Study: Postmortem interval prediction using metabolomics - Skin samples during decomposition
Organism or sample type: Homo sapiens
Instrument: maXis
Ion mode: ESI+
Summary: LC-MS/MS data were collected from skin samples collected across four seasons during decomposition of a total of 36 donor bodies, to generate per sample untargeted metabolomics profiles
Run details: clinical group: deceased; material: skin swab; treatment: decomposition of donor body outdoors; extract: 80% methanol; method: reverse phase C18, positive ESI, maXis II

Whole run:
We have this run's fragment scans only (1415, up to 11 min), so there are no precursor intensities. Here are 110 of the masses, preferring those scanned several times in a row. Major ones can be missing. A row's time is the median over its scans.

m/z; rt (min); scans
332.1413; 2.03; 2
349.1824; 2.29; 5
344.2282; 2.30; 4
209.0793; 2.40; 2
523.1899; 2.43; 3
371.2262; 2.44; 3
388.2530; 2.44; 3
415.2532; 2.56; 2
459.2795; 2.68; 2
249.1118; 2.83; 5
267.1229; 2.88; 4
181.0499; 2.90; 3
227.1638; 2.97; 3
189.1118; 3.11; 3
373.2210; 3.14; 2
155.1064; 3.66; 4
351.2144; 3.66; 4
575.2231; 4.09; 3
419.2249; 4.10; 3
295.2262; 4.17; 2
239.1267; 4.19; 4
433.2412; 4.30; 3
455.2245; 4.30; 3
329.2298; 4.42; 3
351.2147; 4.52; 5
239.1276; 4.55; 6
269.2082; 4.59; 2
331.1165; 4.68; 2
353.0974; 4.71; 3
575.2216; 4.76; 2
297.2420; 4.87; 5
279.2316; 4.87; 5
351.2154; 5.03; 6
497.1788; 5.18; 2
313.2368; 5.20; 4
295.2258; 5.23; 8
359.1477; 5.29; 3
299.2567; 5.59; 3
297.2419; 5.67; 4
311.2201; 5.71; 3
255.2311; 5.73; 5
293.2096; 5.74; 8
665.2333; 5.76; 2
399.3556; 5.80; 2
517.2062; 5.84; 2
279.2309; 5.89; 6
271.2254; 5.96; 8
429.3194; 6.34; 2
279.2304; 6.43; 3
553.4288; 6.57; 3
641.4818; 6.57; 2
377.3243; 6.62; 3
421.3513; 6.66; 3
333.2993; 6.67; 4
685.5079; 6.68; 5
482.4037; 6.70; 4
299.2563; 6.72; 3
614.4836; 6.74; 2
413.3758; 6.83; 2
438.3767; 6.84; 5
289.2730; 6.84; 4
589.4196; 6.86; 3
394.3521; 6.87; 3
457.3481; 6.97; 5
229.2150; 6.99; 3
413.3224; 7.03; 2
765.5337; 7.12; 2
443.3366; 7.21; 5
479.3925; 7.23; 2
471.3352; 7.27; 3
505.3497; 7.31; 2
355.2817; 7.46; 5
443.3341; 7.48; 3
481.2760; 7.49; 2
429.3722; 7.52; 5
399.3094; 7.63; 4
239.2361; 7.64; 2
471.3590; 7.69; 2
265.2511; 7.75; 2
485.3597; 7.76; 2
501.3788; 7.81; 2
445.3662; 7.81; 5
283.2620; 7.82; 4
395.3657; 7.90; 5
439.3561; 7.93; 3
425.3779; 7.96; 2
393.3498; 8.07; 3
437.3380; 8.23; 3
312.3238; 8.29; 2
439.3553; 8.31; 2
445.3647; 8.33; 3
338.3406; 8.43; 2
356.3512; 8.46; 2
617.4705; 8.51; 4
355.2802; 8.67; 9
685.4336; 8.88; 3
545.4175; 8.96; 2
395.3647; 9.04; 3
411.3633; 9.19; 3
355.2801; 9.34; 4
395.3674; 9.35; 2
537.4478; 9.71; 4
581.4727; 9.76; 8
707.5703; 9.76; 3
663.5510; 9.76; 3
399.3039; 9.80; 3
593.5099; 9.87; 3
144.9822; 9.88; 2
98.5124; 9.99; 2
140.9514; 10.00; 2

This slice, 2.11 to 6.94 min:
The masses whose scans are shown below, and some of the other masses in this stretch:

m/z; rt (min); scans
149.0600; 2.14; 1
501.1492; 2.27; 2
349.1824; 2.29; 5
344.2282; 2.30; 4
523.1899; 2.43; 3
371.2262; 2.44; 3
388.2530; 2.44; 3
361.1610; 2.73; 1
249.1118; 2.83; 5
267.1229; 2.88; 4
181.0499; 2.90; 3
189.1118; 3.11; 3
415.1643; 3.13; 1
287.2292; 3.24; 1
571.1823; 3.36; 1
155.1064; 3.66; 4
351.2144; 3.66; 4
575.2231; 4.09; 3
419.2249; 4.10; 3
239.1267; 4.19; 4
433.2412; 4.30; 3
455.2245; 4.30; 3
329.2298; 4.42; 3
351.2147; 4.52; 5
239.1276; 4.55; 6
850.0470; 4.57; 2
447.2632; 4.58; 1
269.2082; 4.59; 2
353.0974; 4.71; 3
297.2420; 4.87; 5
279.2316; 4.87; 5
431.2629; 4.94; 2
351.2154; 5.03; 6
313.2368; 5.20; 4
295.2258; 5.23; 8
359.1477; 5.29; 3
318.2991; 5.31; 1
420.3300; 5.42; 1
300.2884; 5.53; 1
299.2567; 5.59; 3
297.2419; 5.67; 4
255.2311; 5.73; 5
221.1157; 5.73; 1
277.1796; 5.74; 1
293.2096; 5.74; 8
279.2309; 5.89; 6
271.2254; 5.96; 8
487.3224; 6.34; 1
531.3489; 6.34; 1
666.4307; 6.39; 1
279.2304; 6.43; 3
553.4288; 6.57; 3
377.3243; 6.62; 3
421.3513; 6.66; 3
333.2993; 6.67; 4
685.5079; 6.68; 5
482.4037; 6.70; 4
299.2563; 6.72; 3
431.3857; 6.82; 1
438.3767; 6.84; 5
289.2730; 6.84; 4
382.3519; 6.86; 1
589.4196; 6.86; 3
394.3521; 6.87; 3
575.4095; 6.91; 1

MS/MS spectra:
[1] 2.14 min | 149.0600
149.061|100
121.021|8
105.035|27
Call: Composition C9H9O2+; not identified further. This scan alone may not settle the call.
Assigned peaks: 105.035 = C7H5O+ (C2H4O lost) | 149.061 = C9H9O2+ (precursor)
Chance of each structure: 2-Hydroxyethyl benzoate, O=C(OCCO)c1ccccc1 as [M+H-H2O]+: 0.11 | Vinyl benzoate, C=COC(=O)c1ccccc1 as [M+H]+: 0.06 | other: 0.83

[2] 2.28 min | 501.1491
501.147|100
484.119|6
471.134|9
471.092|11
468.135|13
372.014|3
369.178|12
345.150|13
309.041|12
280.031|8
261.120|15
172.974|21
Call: Tentative formulas, best first: C21H29N2O10S+, score 0.13.

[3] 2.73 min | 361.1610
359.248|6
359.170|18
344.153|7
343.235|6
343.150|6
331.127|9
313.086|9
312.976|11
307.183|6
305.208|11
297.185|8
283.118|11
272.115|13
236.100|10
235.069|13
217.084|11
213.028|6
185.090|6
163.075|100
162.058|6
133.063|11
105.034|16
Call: Ion formula probably C20H25O6+. This scan alone may not settle the call.
Assigned peaks: 105.034 = C7H5O+ | 163.075 = C10H11O2+ (C10H14O4 lost) | 217.084 = C13H13O3+ (C7H12O3 lost) | 283.118 = C14H19O6+ (C6H6 lost)

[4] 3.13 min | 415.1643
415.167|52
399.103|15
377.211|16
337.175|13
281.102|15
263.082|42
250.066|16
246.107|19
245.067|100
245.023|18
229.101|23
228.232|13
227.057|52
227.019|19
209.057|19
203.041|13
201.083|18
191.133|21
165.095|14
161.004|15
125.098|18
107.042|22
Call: Low-mass fragments fit 125.098 C8H13O+.

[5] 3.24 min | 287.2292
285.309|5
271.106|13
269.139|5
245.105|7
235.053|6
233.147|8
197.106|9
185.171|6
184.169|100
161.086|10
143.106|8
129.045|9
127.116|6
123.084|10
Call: Ion formula probably C15H31N2O3+. Likely class: Carboxylic acids and derivatives. This scan alone may not settle the call.
Assigned peaks: 143.106 = C8H15O2+ (C7H16N2O lost) | 184.169 = C11H22NO+ (C4H9NO2 lost)
Chance of each structure for C15H30N2O3 [M+H]+: carboxymethyl-dimethyl-[3-(octanoylamino)propyl]azanium, CCCCCCCC(=O)NCCC[N+](C)(C)CC(=O)[O-]: 0.29 | other: 0.71

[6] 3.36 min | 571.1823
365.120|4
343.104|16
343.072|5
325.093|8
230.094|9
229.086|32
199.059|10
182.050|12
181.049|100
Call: Tentatively COc1cc(C(=O)OCC2OC(Oc3cc(O)cc(C=Cc4ccc(O)cc4)c3)C(O)C(O)C2O)cc(OC)c1O or a related isomer (C29H30O12, [M+H]+). Likely class: Stilbenes.
Assigned peaks: 181.049 = C9H9O4+ | 199.059 = C9H11O5+ | 229.086 = C14H13O3+ | 325.093 = C15H17O8+ | 343.104 = C15H19O9+ | 365.120 = C18H21O8+
Chance of each structure for C29H30O12 [M+H]+: COc1cc(C(=O)OCC2OC(Oc3cc(O)cc(C=Cc4ccc(O)cc4)c3)C(O)C(O)C2O)cc(OC)c1O: 0.36 | COc1cc(C(=O)OCC2OC(Oc3ccc(C=Cc4cc(O)cc(O)c4)cc3)C(O)C(O)C2O)cc(OC)c1O (in silico): 0.04 | other: 0.60

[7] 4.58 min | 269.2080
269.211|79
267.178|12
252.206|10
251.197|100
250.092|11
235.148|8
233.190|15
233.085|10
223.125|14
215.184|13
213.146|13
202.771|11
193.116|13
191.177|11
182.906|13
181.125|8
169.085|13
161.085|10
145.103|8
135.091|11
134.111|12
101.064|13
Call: Ion formula probably C16H29O3+. This scan alone may not settle the call.

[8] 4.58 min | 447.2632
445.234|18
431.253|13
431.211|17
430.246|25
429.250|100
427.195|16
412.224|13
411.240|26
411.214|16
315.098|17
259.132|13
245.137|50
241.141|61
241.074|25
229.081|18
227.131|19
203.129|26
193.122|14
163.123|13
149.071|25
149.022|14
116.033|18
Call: Losses from the precursor: 2 H2O to 411.240. Low-mass fragments fit 116.033 C4H6NO3+.

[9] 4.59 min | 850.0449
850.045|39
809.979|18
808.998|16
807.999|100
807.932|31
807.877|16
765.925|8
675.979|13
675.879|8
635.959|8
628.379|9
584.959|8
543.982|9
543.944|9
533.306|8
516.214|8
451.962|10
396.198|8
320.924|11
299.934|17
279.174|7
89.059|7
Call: Losses from the precursor: C3H6 to 807.999. Low-mass fragments fit 89.059 C4H9O2+.

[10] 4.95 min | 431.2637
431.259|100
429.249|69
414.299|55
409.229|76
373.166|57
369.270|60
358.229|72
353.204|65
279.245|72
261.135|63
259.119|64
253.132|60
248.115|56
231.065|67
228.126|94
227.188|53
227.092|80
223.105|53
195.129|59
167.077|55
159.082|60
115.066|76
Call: Ion formula probably C20H40NaO8+. This ion alone may not settle the call. Much of the strong signal is not assigned to this ion.

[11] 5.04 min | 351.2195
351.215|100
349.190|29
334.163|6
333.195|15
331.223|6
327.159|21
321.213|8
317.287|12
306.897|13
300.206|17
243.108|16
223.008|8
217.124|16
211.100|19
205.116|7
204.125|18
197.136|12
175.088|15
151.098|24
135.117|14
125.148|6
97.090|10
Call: Ion formula probably C20H31O5+. This scan alone may not settle the call.

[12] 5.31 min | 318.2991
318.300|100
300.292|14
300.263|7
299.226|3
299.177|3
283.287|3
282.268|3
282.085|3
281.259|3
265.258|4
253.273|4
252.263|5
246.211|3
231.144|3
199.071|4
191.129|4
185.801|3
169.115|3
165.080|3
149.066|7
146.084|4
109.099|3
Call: Ion formula probably C18H40NO3+.

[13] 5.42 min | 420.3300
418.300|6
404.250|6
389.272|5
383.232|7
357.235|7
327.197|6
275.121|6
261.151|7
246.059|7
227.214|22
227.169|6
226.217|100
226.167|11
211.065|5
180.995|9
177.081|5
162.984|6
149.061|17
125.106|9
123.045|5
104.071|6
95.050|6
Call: Tentatively CCCCCCCCCCCC(=O)NCCOCCOCCOCCOCCO or a related isomer (C22H45NO6, [M+H]+). This scan alone may not settle the call.
Assigned peaks: 95.050 = C6H7O+ | 104.071 = C4H10NO2+ | 123.045 = C7H7O2+ | 149.061 = C9H9O2+ | 226.217 = C14H28NO+ (C8H18O5 lost)

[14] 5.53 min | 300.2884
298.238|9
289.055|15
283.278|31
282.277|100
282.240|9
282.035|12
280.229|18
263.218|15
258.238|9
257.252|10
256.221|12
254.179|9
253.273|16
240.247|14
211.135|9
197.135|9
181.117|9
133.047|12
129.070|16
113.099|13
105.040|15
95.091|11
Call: Composition C18H38NO2+; not identified further. Much of the strong signal is not assigned to this ion.

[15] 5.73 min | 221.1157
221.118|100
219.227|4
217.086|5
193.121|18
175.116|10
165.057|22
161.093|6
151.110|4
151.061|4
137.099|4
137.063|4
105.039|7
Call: Ion formula probably C13H17O3+. The call may need more than this one scan.

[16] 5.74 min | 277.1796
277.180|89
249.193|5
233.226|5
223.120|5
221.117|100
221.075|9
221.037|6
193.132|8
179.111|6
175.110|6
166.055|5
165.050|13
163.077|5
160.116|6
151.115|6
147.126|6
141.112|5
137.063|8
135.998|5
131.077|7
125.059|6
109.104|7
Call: Ion formula probably C17H25O3+.
Assigned peaks: 125.059 = C7H9O2+ (C10H16O lost) | 163.077 = C10H11O2+ (C7H14O lost) | 175.110 = C12H15O+ (C5H10O2 lost) | 221.117 = C13H17O3+ (C4H8 lost) | 277.180 = C17H25O3+ (precursor)

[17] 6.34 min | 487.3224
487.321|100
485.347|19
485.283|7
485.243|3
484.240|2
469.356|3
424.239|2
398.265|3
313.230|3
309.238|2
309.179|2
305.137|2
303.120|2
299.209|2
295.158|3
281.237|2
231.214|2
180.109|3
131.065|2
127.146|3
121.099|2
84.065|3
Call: Ion formula probably C24H48NaO8+. This ion alone may not settle the call.

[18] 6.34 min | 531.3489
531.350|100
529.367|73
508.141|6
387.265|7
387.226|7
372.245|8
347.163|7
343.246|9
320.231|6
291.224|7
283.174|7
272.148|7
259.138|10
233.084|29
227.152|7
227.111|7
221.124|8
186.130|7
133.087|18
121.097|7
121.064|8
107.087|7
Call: Composition C26H52NaO9+; not identified further. This ion alone may not settle the call.

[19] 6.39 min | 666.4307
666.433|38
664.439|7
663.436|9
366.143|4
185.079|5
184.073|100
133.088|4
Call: Ion C33H65NO10P+, likely [M+H]+ of C33H64NO10P; structure open. Likely class: Glycerophospholipids.
Assigned peaks: 133.088 = C6H13O3+ | 184.073 = C5H15NO4P+ | 666.433 = C33H65NO10P+ (precursor)

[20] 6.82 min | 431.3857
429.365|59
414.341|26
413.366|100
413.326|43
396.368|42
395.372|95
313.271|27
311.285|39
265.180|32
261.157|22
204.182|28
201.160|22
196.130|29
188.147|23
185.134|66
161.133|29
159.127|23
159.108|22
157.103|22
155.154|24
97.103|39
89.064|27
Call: Ion formula probably C29H51O2+. This ion alone may not settle the call. Much of the strong signal is not assigned to this ion.

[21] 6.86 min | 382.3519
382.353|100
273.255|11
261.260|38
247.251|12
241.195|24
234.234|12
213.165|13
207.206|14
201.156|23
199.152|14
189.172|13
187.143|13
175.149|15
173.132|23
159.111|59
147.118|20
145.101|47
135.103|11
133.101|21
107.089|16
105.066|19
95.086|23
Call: No annotation.

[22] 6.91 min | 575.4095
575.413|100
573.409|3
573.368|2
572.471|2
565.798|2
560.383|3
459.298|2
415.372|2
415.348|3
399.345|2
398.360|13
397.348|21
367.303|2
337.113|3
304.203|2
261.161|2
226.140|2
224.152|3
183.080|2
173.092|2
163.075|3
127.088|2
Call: Ion C29H60NaO9+, likely [M+Na]+ of C29H60O9; structure open. Likely class: Organooxygen compounds. This ion alone may not settle the call.
Assigned peaks: 163.075 = C10H11O2+ | 399.345 = C24H47O4+ | 459.298 = C22H44NaO8+ (C7H16O lost)

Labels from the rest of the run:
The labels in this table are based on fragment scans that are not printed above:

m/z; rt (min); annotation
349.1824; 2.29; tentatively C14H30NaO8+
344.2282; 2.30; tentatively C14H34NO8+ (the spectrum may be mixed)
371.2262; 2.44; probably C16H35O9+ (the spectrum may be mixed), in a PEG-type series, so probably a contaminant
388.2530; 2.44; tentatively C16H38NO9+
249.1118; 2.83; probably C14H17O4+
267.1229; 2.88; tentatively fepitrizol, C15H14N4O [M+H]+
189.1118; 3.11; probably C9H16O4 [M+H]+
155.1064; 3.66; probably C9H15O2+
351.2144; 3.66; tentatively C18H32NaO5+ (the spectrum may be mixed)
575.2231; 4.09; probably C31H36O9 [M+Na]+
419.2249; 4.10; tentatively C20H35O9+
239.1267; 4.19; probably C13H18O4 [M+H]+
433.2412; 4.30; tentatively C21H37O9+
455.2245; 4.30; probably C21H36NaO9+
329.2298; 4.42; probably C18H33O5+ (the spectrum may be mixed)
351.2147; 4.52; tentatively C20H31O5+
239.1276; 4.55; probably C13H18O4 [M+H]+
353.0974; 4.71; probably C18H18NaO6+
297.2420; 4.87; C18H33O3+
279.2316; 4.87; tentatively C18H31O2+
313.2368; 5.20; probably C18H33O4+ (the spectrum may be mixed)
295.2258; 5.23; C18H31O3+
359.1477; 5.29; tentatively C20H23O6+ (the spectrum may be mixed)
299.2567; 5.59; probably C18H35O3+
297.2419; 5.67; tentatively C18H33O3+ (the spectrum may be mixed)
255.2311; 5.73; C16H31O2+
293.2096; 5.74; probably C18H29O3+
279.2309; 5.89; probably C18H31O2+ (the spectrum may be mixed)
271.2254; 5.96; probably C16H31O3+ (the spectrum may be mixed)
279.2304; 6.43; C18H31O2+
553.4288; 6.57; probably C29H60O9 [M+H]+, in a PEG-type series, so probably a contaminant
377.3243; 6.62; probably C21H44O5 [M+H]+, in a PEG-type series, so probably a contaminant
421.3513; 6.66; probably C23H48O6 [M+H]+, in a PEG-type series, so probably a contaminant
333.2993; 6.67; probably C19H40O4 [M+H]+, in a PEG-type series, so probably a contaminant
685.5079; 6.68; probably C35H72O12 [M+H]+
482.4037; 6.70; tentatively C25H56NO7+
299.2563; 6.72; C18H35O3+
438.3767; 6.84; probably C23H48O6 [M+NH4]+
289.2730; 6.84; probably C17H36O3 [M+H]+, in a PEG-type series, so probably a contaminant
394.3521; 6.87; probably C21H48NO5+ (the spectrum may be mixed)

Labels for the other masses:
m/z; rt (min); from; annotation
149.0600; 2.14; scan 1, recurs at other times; probably C9H9O2+ (perhaps background, or a peak's tail)
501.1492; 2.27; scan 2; unlabelled
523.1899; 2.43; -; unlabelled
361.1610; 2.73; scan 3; tentatively C20H25O6+
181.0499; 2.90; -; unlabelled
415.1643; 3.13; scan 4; unlabelled
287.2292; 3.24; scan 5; tentatively C15H31N2O3+
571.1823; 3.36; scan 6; tentatively COc1cc(C(=O)OCC2OC(Oc3cc(O)cc(C=Cc4ccc(O)cc4)c3)C(O)C(O)C2O)cc(OC)c1O or an isomer, C29H30O12 [M+H]+
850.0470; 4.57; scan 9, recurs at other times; unlabelled (perhaps background, or a peak's tail)
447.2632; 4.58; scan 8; unlabelled
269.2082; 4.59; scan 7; tentatively C16H29O3+
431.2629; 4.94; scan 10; tentatively C20H40NaO8+ (the spectrum may be mixed)
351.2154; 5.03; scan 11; tentatively C20H31O5+
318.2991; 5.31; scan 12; tentatively C18H40NO3+
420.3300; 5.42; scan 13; tentatively CCCCCCCCCCCC(=O)NCCOCCOCCOCCOCCO or an isomer, C22H45NO6 [M+H]+, usually a lab contaminant
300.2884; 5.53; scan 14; probably C18H38NO2+ (the spectrum may be mixed)
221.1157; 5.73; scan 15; tentatively C13H17O3+
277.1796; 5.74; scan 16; tentatively C17H25O3+
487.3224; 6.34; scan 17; tentatively C24H48NaO8+
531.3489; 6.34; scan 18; probably C26H52NaO9+
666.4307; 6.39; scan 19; probably C33H64NO10P [M+H]+
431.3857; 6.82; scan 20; tentatively C29H51O2+ (the spectrum may be mixed)
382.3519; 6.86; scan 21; unlabelled
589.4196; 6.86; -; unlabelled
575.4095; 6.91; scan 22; probably C29H60O9 [M+Na]+